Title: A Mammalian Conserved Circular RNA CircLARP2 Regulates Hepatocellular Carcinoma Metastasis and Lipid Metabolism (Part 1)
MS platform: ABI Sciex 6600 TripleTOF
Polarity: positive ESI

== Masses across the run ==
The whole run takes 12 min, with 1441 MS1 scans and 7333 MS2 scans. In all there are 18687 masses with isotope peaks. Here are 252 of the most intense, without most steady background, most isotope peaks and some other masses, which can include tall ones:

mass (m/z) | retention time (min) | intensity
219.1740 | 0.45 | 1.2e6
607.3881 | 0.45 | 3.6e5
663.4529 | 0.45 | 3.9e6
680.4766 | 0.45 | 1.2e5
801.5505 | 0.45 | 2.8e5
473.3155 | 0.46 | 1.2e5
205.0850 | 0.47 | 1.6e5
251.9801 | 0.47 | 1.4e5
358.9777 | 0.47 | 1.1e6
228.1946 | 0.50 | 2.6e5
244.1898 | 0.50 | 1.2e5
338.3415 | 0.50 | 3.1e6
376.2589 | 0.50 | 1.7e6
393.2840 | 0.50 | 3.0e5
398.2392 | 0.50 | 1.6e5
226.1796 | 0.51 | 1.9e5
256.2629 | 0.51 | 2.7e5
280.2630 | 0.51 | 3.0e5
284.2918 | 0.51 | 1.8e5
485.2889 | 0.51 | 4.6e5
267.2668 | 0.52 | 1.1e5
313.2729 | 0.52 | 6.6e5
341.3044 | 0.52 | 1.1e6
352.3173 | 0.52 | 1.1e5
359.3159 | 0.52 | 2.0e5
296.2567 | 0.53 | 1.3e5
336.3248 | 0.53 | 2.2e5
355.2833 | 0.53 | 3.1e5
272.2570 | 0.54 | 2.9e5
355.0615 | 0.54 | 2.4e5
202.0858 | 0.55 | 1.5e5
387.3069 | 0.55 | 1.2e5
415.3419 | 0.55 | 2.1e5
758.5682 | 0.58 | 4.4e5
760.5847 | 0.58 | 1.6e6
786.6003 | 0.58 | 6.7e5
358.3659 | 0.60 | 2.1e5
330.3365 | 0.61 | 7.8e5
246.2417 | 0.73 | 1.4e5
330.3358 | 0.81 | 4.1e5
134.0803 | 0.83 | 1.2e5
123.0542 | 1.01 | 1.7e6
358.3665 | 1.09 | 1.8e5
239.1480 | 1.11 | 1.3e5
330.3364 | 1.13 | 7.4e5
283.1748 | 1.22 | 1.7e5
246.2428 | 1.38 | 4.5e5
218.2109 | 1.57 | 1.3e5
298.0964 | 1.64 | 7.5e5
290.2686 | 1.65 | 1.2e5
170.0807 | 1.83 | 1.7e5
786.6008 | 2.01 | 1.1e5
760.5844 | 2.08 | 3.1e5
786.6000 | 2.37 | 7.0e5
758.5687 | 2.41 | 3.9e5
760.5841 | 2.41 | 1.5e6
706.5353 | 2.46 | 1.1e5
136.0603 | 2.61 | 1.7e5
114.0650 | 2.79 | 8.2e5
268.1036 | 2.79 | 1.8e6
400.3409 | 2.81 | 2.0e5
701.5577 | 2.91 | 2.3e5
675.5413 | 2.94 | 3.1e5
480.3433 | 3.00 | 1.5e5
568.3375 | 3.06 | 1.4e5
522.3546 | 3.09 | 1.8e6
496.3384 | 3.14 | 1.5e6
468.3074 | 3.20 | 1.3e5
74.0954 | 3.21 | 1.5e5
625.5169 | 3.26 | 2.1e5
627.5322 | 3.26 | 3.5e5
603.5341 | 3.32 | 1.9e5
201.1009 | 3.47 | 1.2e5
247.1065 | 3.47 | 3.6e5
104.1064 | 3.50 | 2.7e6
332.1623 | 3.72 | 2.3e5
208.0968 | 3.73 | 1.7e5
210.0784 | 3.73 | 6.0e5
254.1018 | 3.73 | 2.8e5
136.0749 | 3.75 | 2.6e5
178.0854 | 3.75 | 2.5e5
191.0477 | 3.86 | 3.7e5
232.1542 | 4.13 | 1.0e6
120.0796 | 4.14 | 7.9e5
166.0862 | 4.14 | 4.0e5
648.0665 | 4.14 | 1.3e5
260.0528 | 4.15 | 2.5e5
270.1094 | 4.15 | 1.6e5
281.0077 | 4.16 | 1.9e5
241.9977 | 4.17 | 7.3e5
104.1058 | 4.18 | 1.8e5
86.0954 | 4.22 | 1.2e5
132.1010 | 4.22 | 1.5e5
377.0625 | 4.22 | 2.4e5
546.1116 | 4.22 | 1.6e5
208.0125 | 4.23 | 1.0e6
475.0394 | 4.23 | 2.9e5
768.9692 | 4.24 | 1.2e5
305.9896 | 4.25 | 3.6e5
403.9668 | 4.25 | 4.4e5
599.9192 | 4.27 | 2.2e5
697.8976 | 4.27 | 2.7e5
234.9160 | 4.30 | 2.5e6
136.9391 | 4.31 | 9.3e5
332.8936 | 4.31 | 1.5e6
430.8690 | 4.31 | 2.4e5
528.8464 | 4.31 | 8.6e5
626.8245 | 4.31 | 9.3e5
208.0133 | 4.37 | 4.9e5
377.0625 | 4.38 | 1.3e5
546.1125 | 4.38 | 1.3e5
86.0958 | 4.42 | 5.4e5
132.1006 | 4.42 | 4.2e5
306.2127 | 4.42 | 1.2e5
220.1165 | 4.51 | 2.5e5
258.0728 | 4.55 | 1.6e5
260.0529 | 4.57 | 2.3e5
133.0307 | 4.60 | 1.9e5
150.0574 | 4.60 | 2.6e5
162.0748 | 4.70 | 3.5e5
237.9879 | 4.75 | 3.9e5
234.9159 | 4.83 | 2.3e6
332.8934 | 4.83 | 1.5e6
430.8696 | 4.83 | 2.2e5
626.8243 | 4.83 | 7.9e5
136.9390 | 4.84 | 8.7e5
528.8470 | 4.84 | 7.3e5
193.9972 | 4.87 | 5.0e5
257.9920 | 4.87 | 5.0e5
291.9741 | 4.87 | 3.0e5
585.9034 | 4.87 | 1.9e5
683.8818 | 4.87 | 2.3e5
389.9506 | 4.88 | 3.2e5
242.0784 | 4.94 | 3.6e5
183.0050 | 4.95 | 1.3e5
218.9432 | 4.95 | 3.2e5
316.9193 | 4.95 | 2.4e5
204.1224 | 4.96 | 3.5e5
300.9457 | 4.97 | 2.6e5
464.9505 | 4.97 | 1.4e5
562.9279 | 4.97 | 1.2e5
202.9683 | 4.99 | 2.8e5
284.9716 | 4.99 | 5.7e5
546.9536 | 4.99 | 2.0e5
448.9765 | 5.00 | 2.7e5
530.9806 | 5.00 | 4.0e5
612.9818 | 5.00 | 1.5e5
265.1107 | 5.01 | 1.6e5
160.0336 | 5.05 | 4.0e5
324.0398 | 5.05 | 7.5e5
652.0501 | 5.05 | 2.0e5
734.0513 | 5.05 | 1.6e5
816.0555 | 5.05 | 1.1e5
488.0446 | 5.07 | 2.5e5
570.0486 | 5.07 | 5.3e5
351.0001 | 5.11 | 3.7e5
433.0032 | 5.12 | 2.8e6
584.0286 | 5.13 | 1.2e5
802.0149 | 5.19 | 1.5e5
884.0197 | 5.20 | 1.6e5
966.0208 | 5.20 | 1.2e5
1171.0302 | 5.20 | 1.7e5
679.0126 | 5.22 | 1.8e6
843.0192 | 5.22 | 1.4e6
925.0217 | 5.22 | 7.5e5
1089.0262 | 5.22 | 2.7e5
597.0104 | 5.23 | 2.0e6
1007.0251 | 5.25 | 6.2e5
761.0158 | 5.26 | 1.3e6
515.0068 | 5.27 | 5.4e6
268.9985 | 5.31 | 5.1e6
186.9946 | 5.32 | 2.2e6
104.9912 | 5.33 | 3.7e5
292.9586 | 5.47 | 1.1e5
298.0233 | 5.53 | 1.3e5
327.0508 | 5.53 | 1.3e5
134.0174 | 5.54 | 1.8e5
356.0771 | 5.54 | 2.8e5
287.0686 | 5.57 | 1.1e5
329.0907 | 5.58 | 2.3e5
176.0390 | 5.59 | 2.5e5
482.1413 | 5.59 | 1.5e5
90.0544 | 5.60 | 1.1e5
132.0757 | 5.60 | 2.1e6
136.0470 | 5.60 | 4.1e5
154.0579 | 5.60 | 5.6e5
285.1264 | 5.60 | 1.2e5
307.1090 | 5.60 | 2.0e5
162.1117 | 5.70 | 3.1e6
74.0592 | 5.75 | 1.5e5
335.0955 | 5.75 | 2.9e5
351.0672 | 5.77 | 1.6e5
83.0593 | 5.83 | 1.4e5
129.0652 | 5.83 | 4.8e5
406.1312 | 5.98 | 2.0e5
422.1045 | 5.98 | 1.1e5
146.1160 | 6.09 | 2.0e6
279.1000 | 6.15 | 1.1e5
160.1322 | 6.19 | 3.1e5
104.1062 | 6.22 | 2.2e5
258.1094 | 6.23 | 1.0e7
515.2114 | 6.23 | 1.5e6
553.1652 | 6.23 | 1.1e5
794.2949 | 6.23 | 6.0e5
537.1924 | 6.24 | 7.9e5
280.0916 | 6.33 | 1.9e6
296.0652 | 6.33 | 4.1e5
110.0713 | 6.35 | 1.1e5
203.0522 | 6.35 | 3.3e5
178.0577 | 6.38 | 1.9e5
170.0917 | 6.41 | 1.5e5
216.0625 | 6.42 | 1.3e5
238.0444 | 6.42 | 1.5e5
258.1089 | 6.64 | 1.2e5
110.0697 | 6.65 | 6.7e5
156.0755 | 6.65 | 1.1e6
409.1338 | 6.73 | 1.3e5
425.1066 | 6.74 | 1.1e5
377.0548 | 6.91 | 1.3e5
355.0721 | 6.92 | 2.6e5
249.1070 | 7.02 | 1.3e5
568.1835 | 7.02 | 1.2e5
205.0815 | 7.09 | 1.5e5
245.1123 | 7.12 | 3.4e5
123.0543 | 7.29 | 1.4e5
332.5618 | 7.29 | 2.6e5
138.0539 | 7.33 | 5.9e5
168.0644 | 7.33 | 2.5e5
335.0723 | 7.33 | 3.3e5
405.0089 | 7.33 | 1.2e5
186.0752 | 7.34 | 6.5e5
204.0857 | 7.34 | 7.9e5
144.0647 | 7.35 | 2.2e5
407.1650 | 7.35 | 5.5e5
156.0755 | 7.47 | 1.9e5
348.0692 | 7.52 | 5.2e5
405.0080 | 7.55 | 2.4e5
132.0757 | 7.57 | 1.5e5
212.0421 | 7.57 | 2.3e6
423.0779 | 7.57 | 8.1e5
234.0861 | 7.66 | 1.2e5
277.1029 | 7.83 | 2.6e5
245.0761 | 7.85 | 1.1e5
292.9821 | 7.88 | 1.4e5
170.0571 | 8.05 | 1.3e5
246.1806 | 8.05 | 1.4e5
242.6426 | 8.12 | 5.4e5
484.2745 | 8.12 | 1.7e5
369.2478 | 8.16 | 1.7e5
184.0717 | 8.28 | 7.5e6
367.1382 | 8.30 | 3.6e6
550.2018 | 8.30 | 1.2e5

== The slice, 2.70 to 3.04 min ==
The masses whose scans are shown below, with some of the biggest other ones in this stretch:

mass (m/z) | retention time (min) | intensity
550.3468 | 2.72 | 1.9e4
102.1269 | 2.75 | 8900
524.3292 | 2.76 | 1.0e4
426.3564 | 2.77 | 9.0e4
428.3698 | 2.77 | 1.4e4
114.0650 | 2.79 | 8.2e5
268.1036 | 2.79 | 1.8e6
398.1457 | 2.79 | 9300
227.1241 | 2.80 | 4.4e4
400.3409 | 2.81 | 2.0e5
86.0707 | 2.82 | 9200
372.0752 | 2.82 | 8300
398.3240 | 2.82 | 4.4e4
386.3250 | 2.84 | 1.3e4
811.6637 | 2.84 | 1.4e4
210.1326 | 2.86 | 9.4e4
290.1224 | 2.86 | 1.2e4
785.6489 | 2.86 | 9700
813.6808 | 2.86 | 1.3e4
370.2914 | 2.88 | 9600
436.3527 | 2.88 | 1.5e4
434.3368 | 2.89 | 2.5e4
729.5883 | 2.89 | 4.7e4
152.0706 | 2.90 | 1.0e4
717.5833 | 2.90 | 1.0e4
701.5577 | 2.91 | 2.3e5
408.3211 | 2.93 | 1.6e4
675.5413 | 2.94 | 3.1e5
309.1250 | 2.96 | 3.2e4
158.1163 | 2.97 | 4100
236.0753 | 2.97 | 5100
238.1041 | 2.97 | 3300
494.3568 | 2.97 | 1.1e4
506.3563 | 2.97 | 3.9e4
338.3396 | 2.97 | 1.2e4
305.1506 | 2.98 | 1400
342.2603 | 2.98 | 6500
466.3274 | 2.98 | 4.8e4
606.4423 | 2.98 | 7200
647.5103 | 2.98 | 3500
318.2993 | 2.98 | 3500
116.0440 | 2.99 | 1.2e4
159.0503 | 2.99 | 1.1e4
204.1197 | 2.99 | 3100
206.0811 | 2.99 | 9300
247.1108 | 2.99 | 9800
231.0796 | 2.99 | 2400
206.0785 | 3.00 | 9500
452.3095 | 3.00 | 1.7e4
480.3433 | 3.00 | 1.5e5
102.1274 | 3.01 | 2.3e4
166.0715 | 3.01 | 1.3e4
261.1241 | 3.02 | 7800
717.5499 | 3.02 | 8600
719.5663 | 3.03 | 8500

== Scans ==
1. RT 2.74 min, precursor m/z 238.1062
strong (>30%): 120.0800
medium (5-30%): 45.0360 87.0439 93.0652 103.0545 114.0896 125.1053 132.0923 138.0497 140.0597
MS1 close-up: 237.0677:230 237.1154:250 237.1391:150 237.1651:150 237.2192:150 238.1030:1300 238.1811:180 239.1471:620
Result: Likely formula C12H15NO4 ([M+H]+, ion C12H16NO4+). Estimated probability 0.94. Likely class: Carboxylic acids and derivatives.
Peak assignments:
- 87.0439 = C4H7O2+ loss of C8H9NO2
- 103.0545 = C8H7+ loss of C4H9NO4
- 120.0800 = C8H10N+ loss of C4H6O4

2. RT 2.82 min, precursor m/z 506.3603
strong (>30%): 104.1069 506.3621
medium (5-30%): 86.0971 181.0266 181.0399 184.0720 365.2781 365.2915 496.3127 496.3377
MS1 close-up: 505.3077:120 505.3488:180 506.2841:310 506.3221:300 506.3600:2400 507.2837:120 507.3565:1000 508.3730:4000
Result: Tentatively the lipid LPC O-18:2 (C26H52NO6P, [M+H]+). Estimated probability 0.57.
Peak assignments:
- 86.0971 = C5H12N+
- 104.1069 = C5H14NO+
- 184.0720 = C5H15NO4P+
- 365.2781 = C19H42O4P+ loss of C7H11NO2
- 506.3621 = C26H53NO6P+ (precursor)

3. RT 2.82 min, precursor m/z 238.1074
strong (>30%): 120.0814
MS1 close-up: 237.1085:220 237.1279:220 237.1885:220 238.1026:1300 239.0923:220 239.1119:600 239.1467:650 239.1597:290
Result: C12H15NO4, seen as [M+H]+; assigned to N-lactoyl-phenylalanine, CC(O)C(=O)NC(Cc1ccccc1)C(=O)O. Estimated probability 0.90. Likely class: Carboxylic acids and derivatives.
Ranked candidates for C12H15NO4 [M+H]+:
- N-lactoyl-phenylalanine, CC(O)C(=O)NC(Cc1ccccc1)C(=O)O, p=0.90
- something else, p=0.10
Peak assignments:
- 120.0814 = C8H10N+ phenylalanine immonium

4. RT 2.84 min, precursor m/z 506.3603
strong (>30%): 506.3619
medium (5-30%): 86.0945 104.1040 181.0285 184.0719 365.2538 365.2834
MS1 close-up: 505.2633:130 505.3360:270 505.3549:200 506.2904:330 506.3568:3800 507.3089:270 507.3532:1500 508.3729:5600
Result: The ion is C26H53NO6P+.

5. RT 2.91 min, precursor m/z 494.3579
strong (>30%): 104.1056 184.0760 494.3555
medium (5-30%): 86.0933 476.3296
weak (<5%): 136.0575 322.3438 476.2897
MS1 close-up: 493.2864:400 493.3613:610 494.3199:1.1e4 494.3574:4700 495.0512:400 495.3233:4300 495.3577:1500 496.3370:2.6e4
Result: The ion is C25H53NO6P+. The spectrum may be mixed.

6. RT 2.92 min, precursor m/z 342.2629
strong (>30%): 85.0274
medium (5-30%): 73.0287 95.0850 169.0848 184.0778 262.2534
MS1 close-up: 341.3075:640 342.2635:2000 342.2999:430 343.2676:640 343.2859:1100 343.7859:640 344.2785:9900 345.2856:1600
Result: Tentative composition C19H36NO4+. Estimated probability 0.65.
Peak assignments:
- 73.0287 = C3H5O2+
- 85.0274 = C4H5O2+
- 95.0850 = C7H11+
- 169.0848 = C9H13O3+ loss of C10H23NO
- 262.2534 = C18H32N+ loss of CH4O4

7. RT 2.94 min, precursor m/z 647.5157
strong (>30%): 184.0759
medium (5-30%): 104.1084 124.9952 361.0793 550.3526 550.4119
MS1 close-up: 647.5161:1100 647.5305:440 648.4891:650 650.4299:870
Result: Likely formula C35H71N2O6P ([M+H]+, ion C35H72N2O6P+). Estimated probability 0.92. Likely class: Sphingolipids.
Peak assignments:
- 184.0759 = C12H10NO+

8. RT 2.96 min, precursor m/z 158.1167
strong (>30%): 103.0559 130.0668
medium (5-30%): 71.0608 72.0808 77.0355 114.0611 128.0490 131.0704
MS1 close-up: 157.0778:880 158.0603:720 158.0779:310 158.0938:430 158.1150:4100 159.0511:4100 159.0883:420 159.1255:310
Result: Tentative composition C8H16NO2+. Some main peaks are unassigned, so the spectrum may be mixed.

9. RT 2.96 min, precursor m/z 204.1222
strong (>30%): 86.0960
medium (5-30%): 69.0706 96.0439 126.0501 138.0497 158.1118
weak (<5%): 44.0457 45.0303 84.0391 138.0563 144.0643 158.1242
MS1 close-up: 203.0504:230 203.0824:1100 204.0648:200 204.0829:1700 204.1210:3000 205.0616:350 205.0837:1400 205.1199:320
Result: Tentative composition C9H18NO4+. A better scan would help confirm this. Estimated probability 0.77.
Peak assignments:
- 69.0706 = C5H9+ loss of C4H9NO4
- 86.0960 = C5H12N+ loss of C4H6O4
- 96.0439 = C5H6NO+
- 144.0643 = C6H10NO3+ loss of C3H8O

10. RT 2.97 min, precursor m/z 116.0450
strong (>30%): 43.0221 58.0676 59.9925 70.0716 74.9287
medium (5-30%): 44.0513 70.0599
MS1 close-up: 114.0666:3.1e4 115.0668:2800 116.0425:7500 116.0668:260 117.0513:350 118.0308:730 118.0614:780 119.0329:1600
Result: Tentative composition C3H6N3O2+. Possibly formed in the source. Some main peaks are unassigned, so the spectrum may be mixed.

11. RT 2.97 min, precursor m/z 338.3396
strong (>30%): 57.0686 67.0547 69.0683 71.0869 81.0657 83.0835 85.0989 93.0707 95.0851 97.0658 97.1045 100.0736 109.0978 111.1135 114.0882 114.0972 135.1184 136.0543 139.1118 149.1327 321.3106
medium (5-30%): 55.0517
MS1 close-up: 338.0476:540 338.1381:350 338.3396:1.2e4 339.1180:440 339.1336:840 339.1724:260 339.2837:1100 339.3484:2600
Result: The ion is C22H44NO+. A better scan would help confirm this. Some main peaks are unassigned, so the spectrum may be mixed.

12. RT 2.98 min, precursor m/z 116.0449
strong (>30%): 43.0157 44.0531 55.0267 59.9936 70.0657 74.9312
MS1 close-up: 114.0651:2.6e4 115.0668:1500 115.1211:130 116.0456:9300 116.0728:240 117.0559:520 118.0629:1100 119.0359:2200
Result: Tentative composition C3H6N3O2+. Possibly formed in the source. Some main peaks are unassigned, so the spectrum may be mixed.

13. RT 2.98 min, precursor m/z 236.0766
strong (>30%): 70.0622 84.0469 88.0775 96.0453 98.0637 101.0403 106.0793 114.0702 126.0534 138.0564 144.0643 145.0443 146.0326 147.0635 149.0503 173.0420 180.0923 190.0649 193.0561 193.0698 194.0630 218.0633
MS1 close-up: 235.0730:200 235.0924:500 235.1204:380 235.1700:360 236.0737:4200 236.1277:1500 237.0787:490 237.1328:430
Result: Tentative composition C9H10N5O3+. A better scan would help confirm this. Some main peaks are unassigned, so the spectrum may be mixed.

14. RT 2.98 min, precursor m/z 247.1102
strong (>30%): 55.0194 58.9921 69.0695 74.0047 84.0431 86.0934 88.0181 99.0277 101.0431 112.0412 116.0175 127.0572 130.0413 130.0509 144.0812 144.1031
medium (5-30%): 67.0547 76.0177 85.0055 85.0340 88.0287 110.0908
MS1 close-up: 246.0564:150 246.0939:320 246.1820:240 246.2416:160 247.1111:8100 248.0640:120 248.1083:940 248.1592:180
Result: Low-mass fragments fit 144.1031 C7H14NO2+, 144.0812 C10H10N+, 69.0695 C5H9+, 67.0547 C5H7+.

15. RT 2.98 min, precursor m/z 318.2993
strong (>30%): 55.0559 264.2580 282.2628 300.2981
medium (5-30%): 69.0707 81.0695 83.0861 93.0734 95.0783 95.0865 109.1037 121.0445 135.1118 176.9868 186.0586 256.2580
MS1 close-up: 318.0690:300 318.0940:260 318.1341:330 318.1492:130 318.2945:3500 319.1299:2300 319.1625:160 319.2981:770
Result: Tentative composition C18H40NO3+. A better scan would help confirm this. Some main peaks are unassigned, so the spectrum may be mixed.

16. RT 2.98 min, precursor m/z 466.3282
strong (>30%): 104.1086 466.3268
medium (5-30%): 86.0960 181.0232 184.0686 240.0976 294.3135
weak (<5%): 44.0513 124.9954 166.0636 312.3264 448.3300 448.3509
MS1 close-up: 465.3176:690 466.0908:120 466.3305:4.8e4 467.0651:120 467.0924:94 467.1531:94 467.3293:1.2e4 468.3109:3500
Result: Tentative composition C23H49NO6P+.

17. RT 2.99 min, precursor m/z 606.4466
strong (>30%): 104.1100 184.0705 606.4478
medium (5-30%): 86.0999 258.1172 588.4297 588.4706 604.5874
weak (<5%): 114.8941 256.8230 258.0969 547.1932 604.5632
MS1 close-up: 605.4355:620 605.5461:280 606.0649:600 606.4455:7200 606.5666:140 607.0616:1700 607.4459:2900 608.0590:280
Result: The ion is C32H65NO7P+. A better scan would help confirm this.

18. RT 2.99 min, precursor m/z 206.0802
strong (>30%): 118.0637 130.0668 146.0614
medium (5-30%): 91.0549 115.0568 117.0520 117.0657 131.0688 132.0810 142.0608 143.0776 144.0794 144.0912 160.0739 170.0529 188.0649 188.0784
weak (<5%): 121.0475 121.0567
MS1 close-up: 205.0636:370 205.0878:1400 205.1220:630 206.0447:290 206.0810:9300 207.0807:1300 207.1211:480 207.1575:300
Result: The ion is C11H12NO3+. A better scan would help confirm this.

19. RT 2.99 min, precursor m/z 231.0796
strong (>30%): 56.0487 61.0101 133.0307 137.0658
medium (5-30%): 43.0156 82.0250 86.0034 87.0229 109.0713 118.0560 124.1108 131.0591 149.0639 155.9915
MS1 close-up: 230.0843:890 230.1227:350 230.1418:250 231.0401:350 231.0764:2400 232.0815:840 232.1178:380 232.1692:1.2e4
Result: Likely formula C9H14N2O3S ([M+H]+, ion C9H15N2O3S+). Estimated probability 0.74.
Ranked candidates for C9H14N2O3S [M+H]+:
- 2-(3-cyanopropanoylamino)-4-methylsulfanylbutanoic acid, CSCCC(NC(=O)CCC#N)C(=O)O, p=0.17
- something else, p=0.83
Peak assignments:
- 56.0487 = C3H6N+ loss of C6H9NO3S
- 61.0101 = C2H5S+ loss of C7H10N2O3
- 124.1108 = C8H14N+ loss of CHNO3S
- 131.0591 = C8H7N2+
- 133.0307 = C5H9O2S+ loss of C4H6N2O
- 149.0639 = C6H13O2S+ loss of C3H2N2O

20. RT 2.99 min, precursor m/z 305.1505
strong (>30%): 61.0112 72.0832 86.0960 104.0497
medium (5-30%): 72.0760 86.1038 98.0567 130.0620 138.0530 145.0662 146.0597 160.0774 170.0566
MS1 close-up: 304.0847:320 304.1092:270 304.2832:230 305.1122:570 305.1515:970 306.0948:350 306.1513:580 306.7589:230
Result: Low-mass fragments fit 104.0497 C7H6N+, 86.0960 C5H12N+. Possible markers: 86.0960 (leucine or isoleucine immonium).

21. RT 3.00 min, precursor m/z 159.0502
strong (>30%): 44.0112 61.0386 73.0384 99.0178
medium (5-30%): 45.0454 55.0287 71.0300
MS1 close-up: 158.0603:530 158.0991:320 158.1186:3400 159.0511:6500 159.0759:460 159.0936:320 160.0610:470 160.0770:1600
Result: [M+H]+ of C4H6N4O3. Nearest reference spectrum Allantoin, NC(=O)NC1NC(=O)NC1=O; the fit is partial, so an isomer is as likely.
Peak assignments:
- 73.0384 = C2H5N2O+ loss of C2H2N2O2
- 99.0178 = C3H3N2O2+ loss of CH4N2O

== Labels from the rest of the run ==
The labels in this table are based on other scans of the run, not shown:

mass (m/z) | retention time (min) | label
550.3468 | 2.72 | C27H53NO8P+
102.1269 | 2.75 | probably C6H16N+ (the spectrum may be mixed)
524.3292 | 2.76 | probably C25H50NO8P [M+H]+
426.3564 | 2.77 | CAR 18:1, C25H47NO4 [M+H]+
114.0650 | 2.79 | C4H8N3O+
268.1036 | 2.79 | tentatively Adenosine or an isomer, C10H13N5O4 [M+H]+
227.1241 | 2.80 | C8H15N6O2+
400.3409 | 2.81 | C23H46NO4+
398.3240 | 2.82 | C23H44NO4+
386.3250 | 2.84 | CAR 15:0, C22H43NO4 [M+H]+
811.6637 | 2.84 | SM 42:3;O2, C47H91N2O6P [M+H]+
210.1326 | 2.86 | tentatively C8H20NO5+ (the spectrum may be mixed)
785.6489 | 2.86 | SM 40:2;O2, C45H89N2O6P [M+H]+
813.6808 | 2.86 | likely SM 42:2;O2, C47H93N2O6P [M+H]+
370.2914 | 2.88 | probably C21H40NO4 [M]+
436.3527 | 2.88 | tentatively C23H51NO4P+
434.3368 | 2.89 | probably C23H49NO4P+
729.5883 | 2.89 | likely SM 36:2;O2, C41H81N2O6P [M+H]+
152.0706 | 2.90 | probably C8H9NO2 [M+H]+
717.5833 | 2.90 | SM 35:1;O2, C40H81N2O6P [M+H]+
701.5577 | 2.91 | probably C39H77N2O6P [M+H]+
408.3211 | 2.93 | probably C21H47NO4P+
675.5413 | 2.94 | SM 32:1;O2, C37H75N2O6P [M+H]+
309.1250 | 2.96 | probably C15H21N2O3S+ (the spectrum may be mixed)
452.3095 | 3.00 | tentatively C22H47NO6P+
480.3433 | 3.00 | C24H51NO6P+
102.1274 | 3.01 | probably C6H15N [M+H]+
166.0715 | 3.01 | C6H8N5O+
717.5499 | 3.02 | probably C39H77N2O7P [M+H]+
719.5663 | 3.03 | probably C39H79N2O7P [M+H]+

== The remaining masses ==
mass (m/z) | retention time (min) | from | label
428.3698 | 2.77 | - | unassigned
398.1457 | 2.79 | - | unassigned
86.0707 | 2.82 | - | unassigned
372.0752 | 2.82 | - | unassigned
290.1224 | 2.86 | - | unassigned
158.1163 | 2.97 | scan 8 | tentatively C8H16NO2+ (the spectrum may be mixed)
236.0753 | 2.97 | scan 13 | tentatively C9H10N5O3+ (the spectrum may be mixed)
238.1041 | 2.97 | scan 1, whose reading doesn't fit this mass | unassigned
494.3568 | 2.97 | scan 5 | probably C25H53NO6P+ (the spectrum may be mixed)
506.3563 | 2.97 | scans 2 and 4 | tentatively LPC O-18:2, C26H52NO6P [M+H]+
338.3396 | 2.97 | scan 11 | probably C22H44NO+ (the spectrum may be mixed)
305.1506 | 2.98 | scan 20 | unassigned
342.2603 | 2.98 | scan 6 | tentatively C19H36NO4+
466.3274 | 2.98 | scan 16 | tentatively C23H49NO6P+
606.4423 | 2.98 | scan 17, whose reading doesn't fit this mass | unassigned
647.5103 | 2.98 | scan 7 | probably C35H71N2O6P [M+H]+
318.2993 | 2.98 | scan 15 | tentatively C18H40NO3+ (the spectrum may be mixed)
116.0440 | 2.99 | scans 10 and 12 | tentatively C3H6N3O2+ (the spectrum may be mixed)
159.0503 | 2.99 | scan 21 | tentatively Allantoin or an isomer, C4H6N4O3 [M+H]+
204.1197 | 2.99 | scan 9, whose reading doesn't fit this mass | unassigned
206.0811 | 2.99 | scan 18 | probably C11H12NO3+
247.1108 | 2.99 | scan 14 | unassigned
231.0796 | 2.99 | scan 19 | probably C9H14N2O3S [M+H]+
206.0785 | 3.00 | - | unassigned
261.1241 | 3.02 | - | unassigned